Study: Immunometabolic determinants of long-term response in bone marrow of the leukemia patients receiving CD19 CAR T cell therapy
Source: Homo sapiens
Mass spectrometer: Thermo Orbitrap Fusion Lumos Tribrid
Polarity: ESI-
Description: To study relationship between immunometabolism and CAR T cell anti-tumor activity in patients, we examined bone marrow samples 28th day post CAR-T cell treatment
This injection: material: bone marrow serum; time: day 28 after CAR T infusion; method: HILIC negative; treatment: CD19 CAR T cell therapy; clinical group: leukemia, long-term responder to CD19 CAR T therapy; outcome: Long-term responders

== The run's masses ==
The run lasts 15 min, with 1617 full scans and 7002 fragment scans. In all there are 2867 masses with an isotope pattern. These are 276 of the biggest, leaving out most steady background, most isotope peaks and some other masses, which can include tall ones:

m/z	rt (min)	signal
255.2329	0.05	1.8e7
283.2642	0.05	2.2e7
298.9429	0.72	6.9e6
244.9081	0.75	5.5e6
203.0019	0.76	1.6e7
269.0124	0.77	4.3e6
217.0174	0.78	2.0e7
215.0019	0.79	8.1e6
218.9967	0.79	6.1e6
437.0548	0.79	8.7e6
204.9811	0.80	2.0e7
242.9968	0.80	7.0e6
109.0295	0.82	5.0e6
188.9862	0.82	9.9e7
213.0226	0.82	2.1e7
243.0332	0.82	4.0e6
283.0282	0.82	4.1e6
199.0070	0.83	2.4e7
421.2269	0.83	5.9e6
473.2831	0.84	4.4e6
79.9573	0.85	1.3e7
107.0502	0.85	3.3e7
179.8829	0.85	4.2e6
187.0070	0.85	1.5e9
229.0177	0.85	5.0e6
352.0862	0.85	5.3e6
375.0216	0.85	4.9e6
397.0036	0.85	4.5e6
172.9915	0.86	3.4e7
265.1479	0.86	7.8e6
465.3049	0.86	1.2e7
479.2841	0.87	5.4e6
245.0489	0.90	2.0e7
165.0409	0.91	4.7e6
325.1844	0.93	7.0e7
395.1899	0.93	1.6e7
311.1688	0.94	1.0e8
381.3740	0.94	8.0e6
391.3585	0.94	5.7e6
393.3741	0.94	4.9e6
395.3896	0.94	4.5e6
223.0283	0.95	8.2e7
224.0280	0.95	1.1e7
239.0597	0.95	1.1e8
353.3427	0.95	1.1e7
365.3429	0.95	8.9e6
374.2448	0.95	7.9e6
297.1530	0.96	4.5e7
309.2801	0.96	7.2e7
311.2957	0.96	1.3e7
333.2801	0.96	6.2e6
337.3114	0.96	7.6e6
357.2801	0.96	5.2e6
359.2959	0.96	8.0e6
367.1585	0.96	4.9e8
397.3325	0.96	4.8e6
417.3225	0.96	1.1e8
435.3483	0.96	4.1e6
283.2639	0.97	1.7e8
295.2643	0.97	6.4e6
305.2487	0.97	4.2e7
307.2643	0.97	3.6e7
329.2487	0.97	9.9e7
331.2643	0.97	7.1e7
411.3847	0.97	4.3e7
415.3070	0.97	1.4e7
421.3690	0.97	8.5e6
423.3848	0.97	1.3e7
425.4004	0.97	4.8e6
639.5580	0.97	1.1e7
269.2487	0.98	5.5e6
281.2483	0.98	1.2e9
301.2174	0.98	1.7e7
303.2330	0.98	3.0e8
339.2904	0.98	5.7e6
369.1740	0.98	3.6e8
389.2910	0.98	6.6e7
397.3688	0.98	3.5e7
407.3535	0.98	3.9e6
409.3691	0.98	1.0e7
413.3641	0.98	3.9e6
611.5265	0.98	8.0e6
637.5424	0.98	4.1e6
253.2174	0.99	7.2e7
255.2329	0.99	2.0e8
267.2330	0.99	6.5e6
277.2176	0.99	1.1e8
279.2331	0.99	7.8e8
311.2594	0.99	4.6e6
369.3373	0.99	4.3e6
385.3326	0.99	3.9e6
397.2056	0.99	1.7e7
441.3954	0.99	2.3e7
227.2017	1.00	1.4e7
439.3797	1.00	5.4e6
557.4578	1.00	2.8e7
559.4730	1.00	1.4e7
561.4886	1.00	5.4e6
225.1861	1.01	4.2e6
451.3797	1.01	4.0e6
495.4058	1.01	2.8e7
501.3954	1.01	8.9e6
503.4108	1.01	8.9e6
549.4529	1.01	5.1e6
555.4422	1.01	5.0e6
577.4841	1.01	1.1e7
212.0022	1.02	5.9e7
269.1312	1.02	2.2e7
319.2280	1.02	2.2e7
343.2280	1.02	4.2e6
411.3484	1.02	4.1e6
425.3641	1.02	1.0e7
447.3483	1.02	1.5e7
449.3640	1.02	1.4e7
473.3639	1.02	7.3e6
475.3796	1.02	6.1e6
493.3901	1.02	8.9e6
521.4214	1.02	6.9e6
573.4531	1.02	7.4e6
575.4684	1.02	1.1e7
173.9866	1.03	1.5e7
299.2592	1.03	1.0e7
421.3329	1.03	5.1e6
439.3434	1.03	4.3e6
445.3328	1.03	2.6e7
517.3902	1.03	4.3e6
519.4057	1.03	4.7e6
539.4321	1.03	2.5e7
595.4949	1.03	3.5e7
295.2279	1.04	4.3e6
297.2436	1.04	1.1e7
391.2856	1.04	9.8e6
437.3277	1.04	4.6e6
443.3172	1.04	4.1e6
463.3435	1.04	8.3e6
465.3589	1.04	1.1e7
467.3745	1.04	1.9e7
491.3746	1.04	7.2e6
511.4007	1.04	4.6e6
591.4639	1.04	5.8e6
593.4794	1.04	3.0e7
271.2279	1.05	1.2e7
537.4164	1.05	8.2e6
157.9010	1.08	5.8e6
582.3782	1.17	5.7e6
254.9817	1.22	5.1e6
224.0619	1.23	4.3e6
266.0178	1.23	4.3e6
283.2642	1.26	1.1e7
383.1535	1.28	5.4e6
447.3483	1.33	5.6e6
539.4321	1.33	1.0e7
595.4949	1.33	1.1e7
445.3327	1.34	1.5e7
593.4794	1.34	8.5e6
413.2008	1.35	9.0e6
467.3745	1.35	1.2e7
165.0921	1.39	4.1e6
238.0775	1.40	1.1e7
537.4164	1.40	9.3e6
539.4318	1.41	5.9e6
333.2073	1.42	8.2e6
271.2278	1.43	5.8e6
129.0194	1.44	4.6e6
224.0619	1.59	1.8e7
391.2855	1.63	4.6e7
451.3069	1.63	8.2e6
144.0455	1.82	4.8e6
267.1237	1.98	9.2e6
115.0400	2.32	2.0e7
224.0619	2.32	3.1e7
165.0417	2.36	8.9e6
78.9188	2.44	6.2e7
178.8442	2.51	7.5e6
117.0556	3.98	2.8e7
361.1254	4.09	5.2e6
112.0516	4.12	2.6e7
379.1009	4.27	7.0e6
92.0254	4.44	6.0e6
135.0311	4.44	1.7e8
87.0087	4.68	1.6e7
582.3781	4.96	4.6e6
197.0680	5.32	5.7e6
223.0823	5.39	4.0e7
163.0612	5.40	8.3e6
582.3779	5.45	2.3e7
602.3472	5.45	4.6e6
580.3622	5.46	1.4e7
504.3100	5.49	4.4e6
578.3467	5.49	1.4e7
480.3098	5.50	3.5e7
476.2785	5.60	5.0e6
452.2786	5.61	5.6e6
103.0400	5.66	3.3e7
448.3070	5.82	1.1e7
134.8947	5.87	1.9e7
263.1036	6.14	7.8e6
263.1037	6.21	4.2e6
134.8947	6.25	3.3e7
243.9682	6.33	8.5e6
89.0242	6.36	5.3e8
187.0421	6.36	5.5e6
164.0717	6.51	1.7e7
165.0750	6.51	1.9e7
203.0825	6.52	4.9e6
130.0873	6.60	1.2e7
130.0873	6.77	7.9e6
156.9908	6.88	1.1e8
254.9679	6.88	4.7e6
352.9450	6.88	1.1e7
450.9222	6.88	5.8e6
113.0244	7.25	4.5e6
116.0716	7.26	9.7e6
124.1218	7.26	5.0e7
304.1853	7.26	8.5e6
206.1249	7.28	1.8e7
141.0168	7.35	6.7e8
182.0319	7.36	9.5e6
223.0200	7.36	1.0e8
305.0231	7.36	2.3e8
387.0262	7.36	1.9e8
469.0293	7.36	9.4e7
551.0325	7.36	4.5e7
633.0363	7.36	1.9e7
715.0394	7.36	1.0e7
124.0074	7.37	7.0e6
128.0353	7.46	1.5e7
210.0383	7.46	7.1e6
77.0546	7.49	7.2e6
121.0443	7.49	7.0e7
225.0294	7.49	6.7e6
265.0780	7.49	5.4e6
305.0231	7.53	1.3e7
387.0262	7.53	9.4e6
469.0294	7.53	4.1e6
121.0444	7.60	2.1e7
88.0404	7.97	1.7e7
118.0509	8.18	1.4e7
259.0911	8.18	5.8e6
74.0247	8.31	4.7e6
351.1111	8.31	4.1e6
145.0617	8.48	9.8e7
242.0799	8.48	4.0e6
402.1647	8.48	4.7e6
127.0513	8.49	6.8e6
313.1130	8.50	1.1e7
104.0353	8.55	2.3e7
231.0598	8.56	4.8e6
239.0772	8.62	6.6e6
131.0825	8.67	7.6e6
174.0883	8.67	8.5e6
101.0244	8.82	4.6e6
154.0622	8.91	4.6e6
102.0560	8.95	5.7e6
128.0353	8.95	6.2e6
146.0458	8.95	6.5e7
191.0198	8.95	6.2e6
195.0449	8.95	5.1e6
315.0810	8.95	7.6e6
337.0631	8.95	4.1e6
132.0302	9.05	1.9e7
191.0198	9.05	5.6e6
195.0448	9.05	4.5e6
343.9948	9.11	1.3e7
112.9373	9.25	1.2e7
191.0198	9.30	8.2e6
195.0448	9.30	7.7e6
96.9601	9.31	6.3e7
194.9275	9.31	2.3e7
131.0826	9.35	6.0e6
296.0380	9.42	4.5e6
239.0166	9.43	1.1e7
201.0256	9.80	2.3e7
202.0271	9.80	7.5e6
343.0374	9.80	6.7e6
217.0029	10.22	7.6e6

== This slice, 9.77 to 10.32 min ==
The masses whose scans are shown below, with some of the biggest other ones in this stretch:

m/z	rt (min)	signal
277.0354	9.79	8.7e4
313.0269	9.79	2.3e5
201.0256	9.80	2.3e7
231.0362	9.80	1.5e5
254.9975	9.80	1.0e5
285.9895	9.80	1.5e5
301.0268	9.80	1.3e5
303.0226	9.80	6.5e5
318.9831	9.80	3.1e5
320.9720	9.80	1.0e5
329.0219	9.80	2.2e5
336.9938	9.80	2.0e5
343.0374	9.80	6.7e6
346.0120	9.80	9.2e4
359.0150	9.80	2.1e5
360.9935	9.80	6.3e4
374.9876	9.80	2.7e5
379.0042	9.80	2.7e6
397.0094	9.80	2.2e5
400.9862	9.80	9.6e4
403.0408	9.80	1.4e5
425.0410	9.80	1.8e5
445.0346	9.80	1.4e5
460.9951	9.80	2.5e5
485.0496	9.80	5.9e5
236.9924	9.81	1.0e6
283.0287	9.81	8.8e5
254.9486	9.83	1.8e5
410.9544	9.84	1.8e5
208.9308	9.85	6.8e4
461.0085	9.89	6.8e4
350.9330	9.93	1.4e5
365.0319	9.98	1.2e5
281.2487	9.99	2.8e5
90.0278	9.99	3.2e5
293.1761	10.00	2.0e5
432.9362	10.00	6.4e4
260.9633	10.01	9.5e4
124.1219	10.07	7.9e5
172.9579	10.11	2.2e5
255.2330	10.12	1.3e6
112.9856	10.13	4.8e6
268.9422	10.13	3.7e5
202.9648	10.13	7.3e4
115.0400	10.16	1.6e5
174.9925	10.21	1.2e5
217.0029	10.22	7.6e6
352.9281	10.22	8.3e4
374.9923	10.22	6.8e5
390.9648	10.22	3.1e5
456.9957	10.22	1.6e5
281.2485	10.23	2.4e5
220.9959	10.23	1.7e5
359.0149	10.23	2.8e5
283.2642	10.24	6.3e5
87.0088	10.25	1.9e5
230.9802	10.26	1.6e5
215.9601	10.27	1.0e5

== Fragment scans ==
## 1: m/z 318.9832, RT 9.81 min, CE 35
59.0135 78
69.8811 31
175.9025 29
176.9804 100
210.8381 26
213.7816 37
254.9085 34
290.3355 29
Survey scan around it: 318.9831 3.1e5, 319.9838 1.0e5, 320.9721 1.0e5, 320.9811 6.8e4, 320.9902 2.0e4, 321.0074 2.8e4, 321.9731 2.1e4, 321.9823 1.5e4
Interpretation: Reads as inorganic or metal-containing ion.

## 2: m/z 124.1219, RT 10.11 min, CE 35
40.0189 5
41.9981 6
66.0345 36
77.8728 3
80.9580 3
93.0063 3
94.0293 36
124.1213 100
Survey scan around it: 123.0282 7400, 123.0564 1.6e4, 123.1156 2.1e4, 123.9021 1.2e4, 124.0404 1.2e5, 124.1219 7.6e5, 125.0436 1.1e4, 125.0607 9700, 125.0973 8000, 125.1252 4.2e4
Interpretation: Unknown.

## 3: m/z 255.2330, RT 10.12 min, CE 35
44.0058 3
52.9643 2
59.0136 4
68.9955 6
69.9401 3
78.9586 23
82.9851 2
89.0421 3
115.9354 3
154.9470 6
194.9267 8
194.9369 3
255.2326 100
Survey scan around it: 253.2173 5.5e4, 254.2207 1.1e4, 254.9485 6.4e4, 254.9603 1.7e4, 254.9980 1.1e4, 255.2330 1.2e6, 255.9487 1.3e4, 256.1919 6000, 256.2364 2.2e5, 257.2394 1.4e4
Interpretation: Ion formula probably C16H31O2-.

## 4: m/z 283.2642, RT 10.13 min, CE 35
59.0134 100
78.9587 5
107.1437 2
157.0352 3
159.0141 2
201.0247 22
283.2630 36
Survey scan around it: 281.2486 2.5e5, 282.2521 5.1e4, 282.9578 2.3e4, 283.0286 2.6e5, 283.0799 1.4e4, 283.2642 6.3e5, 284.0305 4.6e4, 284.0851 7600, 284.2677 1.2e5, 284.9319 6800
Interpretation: Likely formula C18H36O2 ([M-H]-, ion C18H35O2-).
Fragment ions:
  59.0134 = C2H3O2-
  283.2630 = precursor
Chance of each structure for C18H36O2 [M-H]-:
  stearic acid, CCCCCCCCCCCCCCCCCC(=O)O, p=0.21
  Palmityl acetate, CCCCCCCCCCCCCCCCOC(C)=O, p=0.07
  something else, p=0.72

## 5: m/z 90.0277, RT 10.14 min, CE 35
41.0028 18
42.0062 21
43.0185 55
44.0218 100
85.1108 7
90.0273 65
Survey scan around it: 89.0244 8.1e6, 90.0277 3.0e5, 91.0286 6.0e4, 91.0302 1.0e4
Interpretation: The ion is C3H5O3-. The selected precursor is its M+1 isotope peak.

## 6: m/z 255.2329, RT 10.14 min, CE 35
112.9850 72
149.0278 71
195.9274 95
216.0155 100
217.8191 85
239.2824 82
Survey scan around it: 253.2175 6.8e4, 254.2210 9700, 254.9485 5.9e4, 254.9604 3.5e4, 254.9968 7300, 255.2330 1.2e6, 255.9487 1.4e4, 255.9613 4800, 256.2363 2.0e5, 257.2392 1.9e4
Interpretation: Ion formula probably C16H31O2-. Some main peaks are unassigned, so the spectrum may be mixed.

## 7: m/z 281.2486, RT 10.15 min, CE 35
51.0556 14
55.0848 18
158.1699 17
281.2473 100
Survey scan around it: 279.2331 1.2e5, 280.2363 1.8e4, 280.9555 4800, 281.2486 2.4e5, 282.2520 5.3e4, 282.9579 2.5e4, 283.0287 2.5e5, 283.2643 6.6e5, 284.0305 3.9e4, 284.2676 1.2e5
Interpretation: Ion formula probably C18H33O2-.

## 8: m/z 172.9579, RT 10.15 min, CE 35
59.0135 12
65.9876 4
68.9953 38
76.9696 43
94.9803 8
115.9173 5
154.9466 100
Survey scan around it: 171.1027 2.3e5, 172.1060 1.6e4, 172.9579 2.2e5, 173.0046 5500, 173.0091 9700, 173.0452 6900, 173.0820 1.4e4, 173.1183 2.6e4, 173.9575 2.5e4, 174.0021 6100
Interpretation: Reads as inorganic or metal-containing ion.

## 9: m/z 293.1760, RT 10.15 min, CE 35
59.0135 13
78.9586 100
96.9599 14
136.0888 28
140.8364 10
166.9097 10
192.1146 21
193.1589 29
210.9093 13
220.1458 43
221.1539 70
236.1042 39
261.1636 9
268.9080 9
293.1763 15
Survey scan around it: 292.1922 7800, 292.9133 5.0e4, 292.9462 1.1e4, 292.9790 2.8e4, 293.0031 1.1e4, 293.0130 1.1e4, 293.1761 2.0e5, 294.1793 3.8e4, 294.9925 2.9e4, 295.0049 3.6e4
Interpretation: Likely formula C17H26O4 ([M-H]-, ion C17H25O4-).
Fragment ions:
  59.0135 = C2H3O2-
  136.0888 = C9H12O-•
  192.1146 = C12H16O2-•
  193.1589 = C13H21O-
  220.1458 = C14H20O2-•
  221.1539 = C14H21O2- (loss of C3H4O2)
  236.1042 = C13H16O4-•
  293.1763 = precursor
Chance of each structure for C17H26O4 [M-H]-:
  CC(C)(C)C1=CC(O)(CCC(=O)O)C=C(C(C)(C)C)C1=O, p=0.27
  2-(3,5-ditert-butyl-4-hydroxyphenoxy)propanoic acid, CC(Oc1cc(C(C)(C)C)c(O)c(C(C)(C)C)c1)C(=O)O, p=0.03
  something else, p=0.70

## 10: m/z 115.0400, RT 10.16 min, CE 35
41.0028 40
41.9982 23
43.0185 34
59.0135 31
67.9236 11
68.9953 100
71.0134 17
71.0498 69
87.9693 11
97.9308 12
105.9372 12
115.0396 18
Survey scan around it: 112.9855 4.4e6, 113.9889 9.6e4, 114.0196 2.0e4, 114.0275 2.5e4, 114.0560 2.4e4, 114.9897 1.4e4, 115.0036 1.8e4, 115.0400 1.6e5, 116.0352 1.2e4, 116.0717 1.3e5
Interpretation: The ion is C5H7O3-.
Fragment ions:
  41.0028 = C2HO- (loss of C3H6O2)
  43.0185 = C2H3O- (loss of C3H4O2)
  59.0135 = C2H3O2- (loss of C3H4O)
  71.0134 = C3H3O2- (loss of C2H4O)
  71.0498 = C4H7O- (loss of CO2)
  115.0396 = precursor

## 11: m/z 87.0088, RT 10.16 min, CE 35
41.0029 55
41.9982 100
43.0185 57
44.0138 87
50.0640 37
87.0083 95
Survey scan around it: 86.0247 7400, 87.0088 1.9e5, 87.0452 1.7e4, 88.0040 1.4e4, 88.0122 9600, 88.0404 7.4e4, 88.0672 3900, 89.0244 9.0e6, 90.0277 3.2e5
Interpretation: The ion is C3H3O3-. Some main peaks are unassigned, so the spectrum may be mixed.

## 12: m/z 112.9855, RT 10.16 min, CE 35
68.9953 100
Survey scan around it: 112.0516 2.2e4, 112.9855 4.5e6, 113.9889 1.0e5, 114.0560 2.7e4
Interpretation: [M-H]- of C2HF3O2, probably Trifluoroacetic acid, O=C(O)C(F)(F)F. Likely class: Carboxylic acids and derivatives.
Fragment ions:
  68.9953 = CF3- (loss of CO2)
Chance of each structure for C2HF3O2 [M-H]-:
  Trifluoroacetic acid, O=C(O)C(F)(F)F, p=0.76
  something else, p=0.24

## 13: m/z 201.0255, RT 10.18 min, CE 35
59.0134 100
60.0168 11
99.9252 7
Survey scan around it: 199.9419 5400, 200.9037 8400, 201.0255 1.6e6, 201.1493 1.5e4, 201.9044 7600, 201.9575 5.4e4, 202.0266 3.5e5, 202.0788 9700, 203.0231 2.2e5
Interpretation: Not annotated.

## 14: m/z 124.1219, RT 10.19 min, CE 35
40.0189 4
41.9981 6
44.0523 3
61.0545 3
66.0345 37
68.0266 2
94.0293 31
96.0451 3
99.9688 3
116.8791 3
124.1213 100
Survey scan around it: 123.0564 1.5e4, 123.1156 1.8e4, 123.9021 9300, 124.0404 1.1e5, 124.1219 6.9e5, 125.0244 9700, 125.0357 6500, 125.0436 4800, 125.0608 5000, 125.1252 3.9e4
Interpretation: Unknown.

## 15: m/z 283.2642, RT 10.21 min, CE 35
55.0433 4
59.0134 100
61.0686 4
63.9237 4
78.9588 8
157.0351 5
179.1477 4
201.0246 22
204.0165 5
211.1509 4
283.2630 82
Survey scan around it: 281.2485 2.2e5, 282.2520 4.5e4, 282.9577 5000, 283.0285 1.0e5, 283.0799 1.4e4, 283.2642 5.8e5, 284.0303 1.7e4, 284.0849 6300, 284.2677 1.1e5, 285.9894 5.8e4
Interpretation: Likely formula C18H36O2 ([M-H]-, ion C18H35O2-).
Fragment ions:
  59.0134 = C2H3O2-
  283.2630 = precursor
Chance of each structure for C18H36O2 [M-H]-:
  stearic acid, CCCCCCCCCCCCCCCCCC(=O)O, p=0.21
  Palmityl acetate, CCCCCCCCCCCCCCCCOC(C)=O, p=0.07
  something else, p=0.72

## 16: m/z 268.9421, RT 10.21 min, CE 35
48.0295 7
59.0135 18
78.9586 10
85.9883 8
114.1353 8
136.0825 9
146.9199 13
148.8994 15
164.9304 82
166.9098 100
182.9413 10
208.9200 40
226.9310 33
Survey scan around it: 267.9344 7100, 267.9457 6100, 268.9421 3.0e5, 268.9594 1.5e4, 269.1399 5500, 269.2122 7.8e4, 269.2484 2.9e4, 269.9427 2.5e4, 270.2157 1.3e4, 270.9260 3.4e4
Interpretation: Reads as inorganic or metal-containing ion.

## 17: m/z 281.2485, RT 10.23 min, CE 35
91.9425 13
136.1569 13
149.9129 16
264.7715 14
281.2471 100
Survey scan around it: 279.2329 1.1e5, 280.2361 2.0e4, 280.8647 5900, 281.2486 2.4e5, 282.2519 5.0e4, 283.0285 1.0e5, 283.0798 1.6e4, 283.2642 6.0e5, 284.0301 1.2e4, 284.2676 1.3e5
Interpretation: Ion formula probably C18H33O2-.

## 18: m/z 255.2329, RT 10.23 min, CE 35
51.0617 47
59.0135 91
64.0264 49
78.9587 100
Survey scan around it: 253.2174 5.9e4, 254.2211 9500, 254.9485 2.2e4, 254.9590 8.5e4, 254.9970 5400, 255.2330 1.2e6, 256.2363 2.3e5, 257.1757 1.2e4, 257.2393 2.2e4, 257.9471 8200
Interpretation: Ion formula probably C16H31O2-. Some main peaks are unassigned, so the spectrum may be mixed.

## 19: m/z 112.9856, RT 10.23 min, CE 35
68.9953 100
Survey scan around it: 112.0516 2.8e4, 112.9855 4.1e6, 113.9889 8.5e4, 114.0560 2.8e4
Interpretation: [M-H]- of C2HF3O2, probably Trifluoroacetic acid, O=C(O)C(F)(F)F.
Fragment ions:
  68.9953 = CF3- (loss of CO2)
Chance of each structure for C2HF3O2 [M-H]-:
  Trifluoroacetic acid, O=C(O)C(F)(F)F, p=0.76
  something else, p=0.24

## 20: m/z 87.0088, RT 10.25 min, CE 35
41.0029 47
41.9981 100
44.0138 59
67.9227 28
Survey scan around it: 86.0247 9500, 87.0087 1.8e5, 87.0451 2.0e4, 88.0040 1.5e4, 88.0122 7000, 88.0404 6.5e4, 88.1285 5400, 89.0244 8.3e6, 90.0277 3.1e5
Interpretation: The ion is C3H3O3-. Some main peaks are unassigned, so the spectrum may be mixed.

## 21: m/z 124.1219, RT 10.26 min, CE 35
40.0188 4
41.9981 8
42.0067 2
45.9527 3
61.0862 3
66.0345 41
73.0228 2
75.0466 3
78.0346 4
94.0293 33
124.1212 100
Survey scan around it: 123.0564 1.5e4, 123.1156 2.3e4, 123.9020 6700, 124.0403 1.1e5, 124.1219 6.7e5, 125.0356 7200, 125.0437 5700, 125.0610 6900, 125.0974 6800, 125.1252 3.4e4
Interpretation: No annotation.

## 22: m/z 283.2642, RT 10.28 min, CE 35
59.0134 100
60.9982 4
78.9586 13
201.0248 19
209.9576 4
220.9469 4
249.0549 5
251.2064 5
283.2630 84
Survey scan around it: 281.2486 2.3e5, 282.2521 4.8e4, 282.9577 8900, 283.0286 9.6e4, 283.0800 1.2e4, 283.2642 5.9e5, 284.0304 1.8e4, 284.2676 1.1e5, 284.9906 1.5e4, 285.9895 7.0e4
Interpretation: Likely formula C18H36O2 ([M-H]-, ion C18H35O2-).
Fragment ions:
  59.0134 = C2H3O2-
  283.2630 = precursor
Chance of each structure for C18H36O2 [M-H]-:
  stearic acid, CCCCCCCCCCCCCCCCCC(=O)O, p=0.21
  Palmityl acetate, CCCCCCCCCCCCCCCCOC(C)=O, p=0.07
  something else, p=0.72

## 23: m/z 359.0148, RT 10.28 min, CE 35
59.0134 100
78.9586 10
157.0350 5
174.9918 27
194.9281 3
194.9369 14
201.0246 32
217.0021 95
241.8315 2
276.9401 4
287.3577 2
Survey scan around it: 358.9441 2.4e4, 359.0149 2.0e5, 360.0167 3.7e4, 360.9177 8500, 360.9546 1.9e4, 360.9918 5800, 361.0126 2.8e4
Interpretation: Tentative formulas, best first: C6H17O13P2-, score 0.59. Under C6H17O13P2-: fragments: 217.0021 C4H11O6P2-, 174.9918 C2H9O5P2-, 78.9586 O3P-, 59.0134 C2H3O2-.

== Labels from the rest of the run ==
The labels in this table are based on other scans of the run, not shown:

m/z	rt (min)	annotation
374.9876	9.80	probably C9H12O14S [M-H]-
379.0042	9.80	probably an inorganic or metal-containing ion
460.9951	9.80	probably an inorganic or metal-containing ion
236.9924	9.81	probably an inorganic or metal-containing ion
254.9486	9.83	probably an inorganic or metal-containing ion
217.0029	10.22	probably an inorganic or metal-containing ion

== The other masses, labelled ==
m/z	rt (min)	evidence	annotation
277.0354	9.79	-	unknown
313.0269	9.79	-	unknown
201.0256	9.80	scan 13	unknown
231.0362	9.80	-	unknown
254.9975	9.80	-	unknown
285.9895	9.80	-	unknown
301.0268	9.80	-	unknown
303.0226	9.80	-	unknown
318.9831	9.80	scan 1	probably an inorganic or metal-containing ion
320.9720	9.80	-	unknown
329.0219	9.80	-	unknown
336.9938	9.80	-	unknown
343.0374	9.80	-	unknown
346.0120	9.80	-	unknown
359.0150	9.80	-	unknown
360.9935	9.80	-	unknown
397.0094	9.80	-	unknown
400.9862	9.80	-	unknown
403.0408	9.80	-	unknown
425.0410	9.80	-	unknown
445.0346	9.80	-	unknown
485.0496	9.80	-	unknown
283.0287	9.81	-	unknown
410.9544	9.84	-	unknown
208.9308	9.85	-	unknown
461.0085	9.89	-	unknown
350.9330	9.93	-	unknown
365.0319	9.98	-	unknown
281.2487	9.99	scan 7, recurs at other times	tentatively C18H33O2- (perhaps background, or a peak's tail)
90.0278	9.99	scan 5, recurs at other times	perhaps an isotope peak of C3H5O3- (perhaps background, or a peak's tail)
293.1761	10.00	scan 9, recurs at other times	probably C17H26O4 [M-H]- (perhaps background, or a peak's tail)
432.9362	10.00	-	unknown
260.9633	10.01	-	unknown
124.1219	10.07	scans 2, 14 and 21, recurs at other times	unknown (perhaps background, or a peak's tail)
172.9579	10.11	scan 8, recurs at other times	probably an inorganic or metal-containing ion (perhaps background, or a peak's tail)
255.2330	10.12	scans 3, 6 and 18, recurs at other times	tentatively C16H31O2- (perhaps background, or a peak's tail)
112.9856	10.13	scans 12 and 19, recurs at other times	likely Trifluoroacetic acid, C2HF3O2 [M-H]-, usually a lab contaminant (perhaps background, or a peak's tail)
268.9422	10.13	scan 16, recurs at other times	probably an inorganic or metal-containing ion (perhaps background, or a peak's tail)
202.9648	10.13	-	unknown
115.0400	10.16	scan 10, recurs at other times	C5H7O3- (perhaps background, or a peak's tail)
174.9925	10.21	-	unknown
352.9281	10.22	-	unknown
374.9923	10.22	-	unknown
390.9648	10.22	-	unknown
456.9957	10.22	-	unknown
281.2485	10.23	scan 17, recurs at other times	tentatively C18H33O2- (perhaps background, or a peak's tail)
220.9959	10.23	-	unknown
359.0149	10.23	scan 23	unknown
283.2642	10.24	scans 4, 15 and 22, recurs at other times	probably C18H36O2 [M-H]- (perhaps background, or a peak's tail)
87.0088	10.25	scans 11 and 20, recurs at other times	probably C3H3O3- (the spectrum may be mixed) (perhaps background, or a peak's tail)
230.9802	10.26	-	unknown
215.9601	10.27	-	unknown